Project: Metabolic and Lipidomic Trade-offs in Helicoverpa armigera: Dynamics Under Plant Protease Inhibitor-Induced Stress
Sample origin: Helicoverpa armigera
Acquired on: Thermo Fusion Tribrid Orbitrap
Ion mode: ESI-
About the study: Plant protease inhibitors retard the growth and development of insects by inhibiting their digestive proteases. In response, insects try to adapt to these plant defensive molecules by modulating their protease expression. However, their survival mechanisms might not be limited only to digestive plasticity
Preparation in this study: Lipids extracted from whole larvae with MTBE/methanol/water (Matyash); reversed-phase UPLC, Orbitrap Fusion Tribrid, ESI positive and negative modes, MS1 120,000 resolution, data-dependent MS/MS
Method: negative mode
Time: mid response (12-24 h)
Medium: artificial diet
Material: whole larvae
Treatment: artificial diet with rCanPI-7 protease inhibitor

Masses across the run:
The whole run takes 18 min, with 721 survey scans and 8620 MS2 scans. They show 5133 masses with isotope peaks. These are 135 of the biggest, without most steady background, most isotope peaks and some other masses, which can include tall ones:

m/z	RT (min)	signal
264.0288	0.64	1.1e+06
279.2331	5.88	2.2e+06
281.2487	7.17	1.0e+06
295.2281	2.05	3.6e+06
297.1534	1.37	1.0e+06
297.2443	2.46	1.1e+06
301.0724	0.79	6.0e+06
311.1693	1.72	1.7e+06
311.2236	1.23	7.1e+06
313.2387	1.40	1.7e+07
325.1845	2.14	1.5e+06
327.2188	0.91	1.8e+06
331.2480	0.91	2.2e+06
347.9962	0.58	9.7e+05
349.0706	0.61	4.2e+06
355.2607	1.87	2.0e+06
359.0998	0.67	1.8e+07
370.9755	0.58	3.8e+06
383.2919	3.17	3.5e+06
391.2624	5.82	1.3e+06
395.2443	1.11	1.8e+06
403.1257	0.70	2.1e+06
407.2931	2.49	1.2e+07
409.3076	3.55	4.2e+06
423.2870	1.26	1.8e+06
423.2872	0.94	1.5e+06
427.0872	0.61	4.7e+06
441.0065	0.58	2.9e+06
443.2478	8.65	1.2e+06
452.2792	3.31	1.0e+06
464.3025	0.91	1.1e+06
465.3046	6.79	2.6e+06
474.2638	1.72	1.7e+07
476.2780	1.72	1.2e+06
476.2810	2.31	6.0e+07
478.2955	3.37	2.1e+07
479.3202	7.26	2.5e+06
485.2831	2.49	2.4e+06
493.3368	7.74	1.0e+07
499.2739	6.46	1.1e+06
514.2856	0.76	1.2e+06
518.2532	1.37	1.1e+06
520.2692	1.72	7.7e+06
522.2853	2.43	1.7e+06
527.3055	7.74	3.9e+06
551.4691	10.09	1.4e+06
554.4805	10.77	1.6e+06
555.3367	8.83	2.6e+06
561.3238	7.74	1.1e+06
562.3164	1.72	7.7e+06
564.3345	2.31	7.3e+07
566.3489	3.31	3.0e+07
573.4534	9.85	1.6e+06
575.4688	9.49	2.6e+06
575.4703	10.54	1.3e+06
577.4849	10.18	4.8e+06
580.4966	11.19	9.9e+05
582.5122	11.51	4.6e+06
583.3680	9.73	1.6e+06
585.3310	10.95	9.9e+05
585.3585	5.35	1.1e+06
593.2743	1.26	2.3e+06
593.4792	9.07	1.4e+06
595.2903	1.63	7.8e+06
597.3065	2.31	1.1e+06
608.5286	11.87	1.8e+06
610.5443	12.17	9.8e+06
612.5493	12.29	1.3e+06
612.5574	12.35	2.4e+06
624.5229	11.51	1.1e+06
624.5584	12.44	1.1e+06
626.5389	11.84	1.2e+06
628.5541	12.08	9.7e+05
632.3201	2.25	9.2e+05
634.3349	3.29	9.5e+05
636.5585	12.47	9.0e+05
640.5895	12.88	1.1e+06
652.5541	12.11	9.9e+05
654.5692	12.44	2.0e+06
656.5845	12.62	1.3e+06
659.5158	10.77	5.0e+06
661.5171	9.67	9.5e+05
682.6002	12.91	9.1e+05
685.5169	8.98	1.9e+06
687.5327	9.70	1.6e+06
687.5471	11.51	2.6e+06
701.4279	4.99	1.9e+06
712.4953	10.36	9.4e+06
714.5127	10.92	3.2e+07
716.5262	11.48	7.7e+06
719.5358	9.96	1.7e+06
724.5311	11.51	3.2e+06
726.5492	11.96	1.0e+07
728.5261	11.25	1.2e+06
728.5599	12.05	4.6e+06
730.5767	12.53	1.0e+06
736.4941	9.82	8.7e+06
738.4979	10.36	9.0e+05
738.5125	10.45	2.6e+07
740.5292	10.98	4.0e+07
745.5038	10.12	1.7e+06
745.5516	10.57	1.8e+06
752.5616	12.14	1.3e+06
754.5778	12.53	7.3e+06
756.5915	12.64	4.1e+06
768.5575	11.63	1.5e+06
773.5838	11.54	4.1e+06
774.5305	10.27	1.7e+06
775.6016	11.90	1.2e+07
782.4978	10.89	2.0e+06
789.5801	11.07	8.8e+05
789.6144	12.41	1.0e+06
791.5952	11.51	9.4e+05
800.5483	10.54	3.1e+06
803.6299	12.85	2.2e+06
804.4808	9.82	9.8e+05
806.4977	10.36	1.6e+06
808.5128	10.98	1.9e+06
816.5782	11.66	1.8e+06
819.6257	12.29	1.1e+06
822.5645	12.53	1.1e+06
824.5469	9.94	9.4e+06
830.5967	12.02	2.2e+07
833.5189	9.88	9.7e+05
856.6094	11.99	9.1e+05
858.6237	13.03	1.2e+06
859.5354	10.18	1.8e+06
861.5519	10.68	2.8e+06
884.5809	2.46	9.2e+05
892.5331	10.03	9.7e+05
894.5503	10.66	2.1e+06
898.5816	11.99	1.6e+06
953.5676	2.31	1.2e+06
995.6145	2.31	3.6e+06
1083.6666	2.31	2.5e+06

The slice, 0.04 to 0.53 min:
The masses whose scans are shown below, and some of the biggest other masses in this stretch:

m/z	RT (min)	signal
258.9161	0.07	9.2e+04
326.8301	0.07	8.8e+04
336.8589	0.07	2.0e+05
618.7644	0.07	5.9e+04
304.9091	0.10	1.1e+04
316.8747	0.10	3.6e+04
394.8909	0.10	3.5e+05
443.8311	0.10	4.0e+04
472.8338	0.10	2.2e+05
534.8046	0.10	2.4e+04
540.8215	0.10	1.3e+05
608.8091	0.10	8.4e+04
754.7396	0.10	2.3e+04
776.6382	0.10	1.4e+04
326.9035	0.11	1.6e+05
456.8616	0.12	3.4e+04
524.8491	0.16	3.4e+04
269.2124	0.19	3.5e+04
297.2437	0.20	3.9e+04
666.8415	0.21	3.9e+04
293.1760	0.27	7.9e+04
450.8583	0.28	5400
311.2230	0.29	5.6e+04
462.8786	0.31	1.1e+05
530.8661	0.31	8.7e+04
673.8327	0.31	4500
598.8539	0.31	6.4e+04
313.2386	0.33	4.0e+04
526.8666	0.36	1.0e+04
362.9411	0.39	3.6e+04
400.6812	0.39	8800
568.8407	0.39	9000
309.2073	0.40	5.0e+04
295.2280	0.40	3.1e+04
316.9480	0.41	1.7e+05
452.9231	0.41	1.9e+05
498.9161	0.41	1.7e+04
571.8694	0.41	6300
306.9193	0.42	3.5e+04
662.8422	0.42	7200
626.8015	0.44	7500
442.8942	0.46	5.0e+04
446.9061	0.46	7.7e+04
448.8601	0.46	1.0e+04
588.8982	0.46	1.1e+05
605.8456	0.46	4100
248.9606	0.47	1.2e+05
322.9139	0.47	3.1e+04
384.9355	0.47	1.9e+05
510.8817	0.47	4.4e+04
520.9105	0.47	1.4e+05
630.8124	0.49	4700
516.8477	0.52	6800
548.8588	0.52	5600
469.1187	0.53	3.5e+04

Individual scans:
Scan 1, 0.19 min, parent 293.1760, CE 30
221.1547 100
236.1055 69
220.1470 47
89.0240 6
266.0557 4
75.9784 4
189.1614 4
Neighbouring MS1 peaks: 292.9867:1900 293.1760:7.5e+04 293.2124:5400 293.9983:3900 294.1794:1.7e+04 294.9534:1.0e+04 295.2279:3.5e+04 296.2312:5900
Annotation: Formula only (level 4): C15H22O2, [M+CH3COO]-.
Annotated peaks: 236.1055 C13H16O4-• | 221.1547 C14H21O2- | 220.1470 C14H20O2-• | 89.0240 C3H5O3-

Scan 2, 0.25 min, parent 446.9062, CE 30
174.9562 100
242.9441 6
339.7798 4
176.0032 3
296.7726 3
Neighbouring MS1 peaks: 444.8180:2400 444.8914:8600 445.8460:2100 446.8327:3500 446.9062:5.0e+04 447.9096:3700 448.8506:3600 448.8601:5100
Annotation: Reads as inorganic or metal-containing ion.

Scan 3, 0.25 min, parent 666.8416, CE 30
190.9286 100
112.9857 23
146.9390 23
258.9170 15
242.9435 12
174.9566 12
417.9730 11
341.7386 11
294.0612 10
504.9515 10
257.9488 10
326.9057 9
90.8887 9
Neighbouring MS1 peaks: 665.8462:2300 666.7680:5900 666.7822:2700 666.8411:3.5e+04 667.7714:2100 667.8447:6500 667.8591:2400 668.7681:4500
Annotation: Reads as inorganic or metal-containing ion.

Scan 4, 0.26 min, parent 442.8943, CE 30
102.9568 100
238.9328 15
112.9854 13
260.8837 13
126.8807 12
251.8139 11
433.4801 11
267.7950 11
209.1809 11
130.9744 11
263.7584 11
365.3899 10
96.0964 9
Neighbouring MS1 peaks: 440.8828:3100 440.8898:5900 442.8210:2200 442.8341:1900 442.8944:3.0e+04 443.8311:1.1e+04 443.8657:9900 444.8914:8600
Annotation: Reads as inorganic or metal-containing ion.

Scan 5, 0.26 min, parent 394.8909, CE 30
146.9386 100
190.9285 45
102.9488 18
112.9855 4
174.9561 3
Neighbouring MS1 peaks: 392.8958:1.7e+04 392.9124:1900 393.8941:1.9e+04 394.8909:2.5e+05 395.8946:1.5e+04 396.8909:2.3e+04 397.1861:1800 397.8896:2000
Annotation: Reads as inorganic or metal-containing ion.

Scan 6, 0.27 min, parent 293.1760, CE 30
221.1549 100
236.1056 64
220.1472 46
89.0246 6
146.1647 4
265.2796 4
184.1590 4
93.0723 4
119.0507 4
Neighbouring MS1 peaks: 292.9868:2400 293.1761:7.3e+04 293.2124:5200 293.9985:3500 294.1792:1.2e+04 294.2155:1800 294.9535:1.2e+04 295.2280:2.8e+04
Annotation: Precursor ion composition C17H25O4-; no structure assigned.
Annotated peaks: 236.1056 C13H16O4-• | 221.1549 C14H21O2- | 220.1472 C14H20O2-• | 89.0246 C3H5O3-

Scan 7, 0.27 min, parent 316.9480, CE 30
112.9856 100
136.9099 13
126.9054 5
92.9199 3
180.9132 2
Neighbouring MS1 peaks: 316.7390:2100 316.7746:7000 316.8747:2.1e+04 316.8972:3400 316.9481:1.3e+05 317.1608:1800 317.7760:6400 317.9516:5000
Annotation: Reads as inorganic or metal-containing ion.

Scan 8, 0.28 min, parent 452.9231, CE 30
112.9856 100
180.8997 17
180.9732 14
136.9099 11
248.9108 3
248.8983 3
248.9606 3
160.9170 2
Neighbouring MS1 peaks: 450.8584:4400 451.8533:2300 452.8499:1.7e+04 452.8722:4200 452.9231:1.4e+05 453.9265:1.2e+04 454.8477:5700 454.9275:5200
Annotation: Reads as inorganic or metal-containing ion.

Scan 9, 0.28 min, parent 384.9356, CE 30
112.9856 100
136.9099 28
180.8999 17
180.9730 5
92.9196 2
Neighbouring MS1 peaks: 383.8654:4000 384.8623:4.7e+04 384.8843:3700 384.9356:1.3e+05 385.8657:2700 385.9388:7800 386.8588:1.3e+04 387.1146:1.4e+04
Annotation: Reads as salt cluster ion (C6O6F9Na2-).

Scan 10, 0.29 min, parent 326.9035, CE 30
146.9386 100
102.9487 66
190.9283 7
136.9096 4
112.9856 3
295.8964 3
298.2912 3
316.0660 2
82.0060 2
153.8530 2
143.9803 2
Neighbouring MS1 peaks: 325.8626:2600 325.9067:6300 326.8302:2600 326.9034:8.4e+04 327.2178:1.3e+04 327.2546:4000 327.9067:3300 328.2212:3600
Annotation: Reads as inorganic or metal-containing ion.

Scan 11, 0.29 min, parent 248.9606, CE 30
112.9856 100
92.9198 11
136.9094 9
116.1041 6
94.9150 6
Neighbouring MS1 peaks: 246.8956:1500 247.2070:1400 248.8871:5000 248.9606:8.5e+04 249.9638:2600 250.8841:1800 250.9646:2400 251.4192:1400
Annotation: Reads as inorganic or metal-containing ion. This scan alone may not settle the call.

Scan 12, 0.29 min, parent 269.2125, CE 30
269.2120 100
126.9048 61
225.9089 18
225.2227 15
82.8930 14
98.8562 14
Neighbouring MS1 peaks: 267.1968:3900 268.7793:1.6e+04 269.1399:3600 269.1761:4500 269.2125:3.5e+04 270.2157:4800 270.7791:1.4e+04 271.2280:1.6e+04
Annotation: The ion is C16H29O3-. This scan alone may not settle the call.

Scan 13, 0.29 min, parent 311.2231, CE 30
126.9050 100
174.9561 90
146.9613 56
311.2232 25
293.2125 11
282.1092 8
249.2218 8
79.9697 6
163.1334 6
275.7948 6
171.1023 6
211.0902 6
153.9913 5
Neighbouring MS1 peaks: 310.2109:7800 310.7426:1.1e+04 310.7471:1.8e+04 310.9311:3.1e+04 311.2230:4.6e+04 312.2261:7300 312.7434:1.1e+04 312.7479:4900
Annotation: Likely formula C18H32O4 ([M-H]-, ion C18H31O4-). Some main peaks are unassigned, so the spectrum may be mixed. The spectrum may be mixed.

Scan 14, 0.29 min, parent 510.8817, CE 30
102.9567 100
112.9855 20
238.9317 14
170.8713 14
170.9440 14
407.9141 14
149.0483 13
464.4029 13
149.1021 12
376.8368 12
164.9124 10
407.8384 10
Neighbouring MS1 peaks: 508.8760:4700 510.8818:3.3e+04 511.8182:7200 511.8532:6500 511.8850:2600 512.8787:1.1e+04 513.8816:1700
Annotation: Reads as inorganic or metal-containing ion.

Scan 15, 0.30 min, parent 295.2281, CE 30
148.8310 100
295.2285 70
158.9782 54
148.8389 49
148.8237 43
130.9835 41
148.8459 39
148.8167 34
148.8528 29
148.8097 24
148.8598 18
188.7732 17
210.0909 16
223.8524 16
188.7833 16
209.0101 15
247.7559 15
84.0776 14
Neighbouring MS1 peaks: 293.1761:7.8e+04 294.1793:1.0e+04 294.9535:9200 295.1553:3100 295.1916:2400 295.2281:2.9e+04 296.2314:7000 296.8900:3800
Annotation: Reads as inorganic or metal-containing ion.

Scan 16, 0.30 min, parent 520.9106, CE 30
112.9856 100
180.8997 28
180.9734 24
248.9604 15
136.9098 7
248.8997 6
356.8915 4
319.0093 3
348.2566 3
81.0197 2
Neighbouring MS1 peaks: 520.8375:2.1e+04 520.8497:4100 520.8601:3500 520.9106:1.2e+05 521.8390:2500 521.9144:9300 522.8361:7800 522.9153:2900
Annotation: Reads as inorganic or metal-containing ion.

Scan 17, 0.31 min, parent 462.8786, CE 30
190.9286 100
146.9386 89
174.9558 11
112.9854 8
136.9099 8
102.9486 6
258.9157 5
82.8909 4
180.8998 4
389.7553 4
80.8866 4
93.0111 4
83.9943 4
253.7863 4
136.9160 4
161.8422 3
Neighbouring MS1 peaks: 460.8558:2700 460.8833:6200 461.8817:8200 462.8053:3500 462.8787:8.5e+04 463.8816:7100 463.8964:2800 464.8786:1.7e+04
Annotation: Reads as inorganic or metal-containing ion.

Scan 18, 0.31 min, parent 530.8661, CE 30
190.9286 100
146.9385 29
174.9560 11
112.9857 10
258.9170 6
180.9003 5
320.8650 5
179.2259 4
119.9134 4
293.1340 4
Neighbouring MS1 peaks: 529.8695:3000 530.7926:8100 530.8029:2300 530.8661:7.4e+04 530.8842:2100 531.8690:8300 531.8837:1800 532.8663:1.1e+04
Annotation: Reads as inorganic or metal-containing ion.

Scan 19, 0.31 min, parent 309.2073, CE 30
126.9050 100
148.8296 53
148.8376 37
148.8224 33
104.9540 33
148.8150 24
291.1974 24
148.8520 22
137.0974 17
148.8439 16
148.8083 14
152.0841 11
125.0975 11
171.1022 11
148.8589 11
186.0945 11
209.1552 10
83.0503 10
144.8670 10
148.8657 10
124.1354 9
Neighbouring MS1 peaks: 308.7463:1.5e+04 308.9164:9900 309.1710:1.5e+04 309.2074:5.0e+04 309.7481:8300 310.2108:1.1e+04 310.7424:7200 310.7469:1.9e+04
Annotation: The ion is C18H29O4-. Some main peaks are unassigned, so the spectrum may be mixed. The spectrum may be mixed.

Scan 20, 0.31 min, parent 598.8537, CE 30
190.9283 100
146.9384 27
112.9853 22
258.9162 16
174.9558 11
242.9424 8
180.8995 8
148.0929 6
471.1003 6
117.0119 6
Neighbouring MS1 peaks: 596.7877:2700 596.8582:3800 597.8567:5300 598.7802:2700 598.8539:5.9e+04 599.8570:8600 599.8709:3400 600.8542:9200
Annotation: Reads as inorganic or metal-containing ion.

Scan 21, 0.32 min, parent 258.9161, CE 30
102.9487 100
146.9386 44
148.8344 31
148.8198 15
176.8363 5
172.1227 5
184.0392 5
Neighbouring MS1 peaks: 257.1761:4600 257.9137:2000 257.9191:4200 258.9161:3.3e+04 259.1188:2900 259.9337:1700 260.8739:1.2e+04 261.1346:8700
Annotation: Reads as inorganic or metal-containing ion.

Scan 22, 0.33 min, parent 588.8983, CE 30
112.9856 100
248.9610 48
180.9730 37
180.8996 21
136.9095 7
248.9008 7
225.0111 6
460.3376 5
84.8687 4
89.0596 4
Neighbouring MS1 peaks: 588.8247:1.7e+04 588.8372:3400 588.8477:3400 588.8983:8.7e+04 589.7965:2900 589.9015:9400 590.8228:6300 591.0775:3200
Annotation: Reads as inorganic or metal-containing ion.

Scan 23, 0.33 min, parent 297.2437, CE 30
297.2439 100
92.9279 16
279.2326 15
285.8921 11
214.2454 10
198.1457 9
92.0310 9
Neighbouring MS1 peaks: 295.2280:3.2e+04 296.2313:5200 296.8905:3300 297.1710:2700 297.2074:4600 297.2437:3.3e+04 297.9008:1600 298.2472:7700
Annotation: Tentative composition C18H33O3-.

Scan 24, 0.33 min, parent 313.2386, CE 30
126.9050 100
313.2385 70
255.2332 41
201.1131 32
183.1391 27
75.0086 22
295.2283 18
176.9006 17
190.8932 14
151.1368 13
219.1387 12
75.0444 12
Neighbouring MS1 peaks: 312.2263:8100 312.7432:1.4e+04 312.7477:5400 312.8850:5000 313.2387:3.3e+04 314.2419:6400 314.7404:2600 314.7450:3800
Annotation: The ion is C18H33O4-. This scan alone may not settle the call.

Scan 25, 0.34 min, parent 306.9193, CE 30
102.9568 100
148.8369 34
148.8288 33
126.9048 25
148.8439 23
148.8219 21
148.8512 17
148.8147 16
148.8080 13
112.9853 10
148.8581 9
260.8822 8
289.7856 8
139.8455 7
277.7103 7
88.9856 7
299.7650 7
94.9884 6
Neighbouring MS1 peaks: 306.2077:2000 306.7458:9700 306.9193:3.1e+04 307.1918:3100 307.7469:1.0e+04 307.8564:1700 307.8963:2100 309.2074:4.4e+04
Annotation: Reads as inorganic or metal-containing ion.

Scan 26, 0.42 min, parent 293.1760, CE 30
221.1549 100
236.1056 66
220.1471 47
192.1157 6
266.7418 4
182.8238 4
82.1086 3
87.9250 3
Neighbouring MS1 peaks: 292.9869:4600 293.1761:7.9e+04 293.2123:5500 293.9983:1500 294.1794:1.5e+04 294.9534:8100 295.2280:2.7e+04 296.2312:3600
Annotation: Level 4: C15H22O2 | [M+CH3COO]-.
Annotated peaks: 236.1056 C13H16O4-• | 221.1549 C14H21O2- | 220.1471 C14H20O2-•

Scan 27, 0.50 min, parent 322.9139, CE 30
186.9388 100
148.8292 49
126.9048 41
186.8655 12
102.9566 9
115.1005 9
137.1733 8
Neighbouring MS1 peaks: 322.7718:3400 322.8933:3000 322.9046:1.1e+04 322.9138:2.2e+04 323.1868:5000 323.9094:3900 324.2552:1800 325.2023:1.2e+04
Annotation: Reads as inorganic or metal-containing ion. The spectrum may be mixed.

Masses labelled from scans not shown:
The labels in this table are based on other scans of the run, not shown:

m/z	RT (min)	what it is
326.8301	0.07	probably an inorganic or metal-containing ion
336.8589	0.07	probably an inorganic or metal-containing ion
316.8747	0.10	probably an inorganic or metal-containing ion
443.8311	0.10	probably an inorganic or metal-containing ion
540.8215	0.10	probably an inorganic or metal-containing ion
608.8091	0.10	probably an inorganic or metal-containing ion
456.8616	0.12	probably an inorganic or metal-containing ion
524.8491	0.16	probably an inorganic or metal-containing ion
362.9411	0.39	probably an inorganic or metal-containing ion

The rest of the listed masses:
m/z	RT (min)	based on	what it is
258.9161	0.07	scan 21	probably an inorganic or metal-containing ion
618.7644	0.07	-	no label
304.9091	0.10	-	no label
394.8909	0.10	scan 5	probably an inorganic or metal-containing ion
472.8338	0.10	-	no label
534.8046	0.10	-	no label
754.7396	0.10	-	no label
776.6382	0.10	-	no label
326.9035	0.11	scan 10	probably an inorganic or metal-containing ion
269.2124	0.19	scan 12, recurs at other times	probably C16H29O3- (perhaps background, or a peak's tail)
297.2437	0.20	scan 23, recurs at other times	tentatively C18H33O3- (perhaps background, or a peak's tail)
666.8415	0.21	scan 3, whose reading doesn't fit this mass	no label
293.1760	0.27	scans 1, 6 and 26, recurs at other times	probably C15H22O2 [M+CH3COO]- (perhaps background, or a peak's tail)
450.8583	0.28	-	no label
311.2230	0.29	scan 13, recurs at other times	probably C18H32O4 [M-H]- (the spectrum may be mixed) (perhaps background, or a peak's tail)
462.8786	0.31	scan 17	probably an inorganic or metal-containing ion
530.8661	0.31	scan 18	probably an inorganic or metal-containing ion
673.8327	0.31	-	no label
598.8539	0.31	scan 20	probably an inorganic or metal-containing ion
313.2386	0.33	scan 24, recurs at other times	probably C18H33O4- (perhaps background, or a peak's tail)
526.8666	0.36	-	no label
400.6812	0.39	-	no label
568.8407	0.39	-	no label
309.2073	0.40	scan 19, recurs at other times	probably C18H29O4- (the spectrum may be mixed) (perhaps background, or a peak's tail)
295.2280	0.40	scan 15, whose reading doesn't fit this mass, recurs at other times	no label (perhaps background, or a peak's tail)
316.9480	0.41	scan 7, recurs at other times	probably an inorganic or metal-containing ion (perhaps background, or a peak's tail)
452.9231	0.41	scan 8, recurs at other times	probably an inorganic or metal-containing ion (perhaps background, or a peak's tail)
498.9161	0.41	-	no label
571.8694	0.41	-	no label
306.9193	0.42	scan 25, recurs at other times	probably an inorganic or metal-containing ion (perhaps background, or a peak's tail)
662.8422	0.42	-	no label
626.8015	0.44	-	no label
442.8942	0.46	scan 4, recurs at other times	probably an inorganic or metal-containing ion (perhaps background, or a peak's tail)
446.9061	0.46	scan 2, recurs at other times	probably an inorganic or metal-containing ion (perhaps background, or a peak's tail)
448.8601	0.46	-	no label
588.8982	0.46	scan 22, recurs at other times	probably an inorganic or metal-containing ion (perhaps background, or a peak's tail)
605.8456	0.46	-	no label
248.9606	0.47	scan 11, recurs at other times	probably an inorganic or metal-containing ion (perhaps background, or a peak's tail)
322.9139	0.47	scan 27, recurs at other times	probably an inorganic or metal-containing ion (perhaps background, or a peak's tail)
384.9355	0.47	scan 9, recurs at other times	probably a salt cluster ion (perhaps background, or a peak's tail)
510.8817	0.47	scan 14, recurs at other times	probably an inorganic or metal-containing ion (perhaps background, or a peak's tail)
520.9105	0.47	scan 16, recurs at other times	probably an inorganic or metal-containing ion (perhaps background, or a peak's tail)
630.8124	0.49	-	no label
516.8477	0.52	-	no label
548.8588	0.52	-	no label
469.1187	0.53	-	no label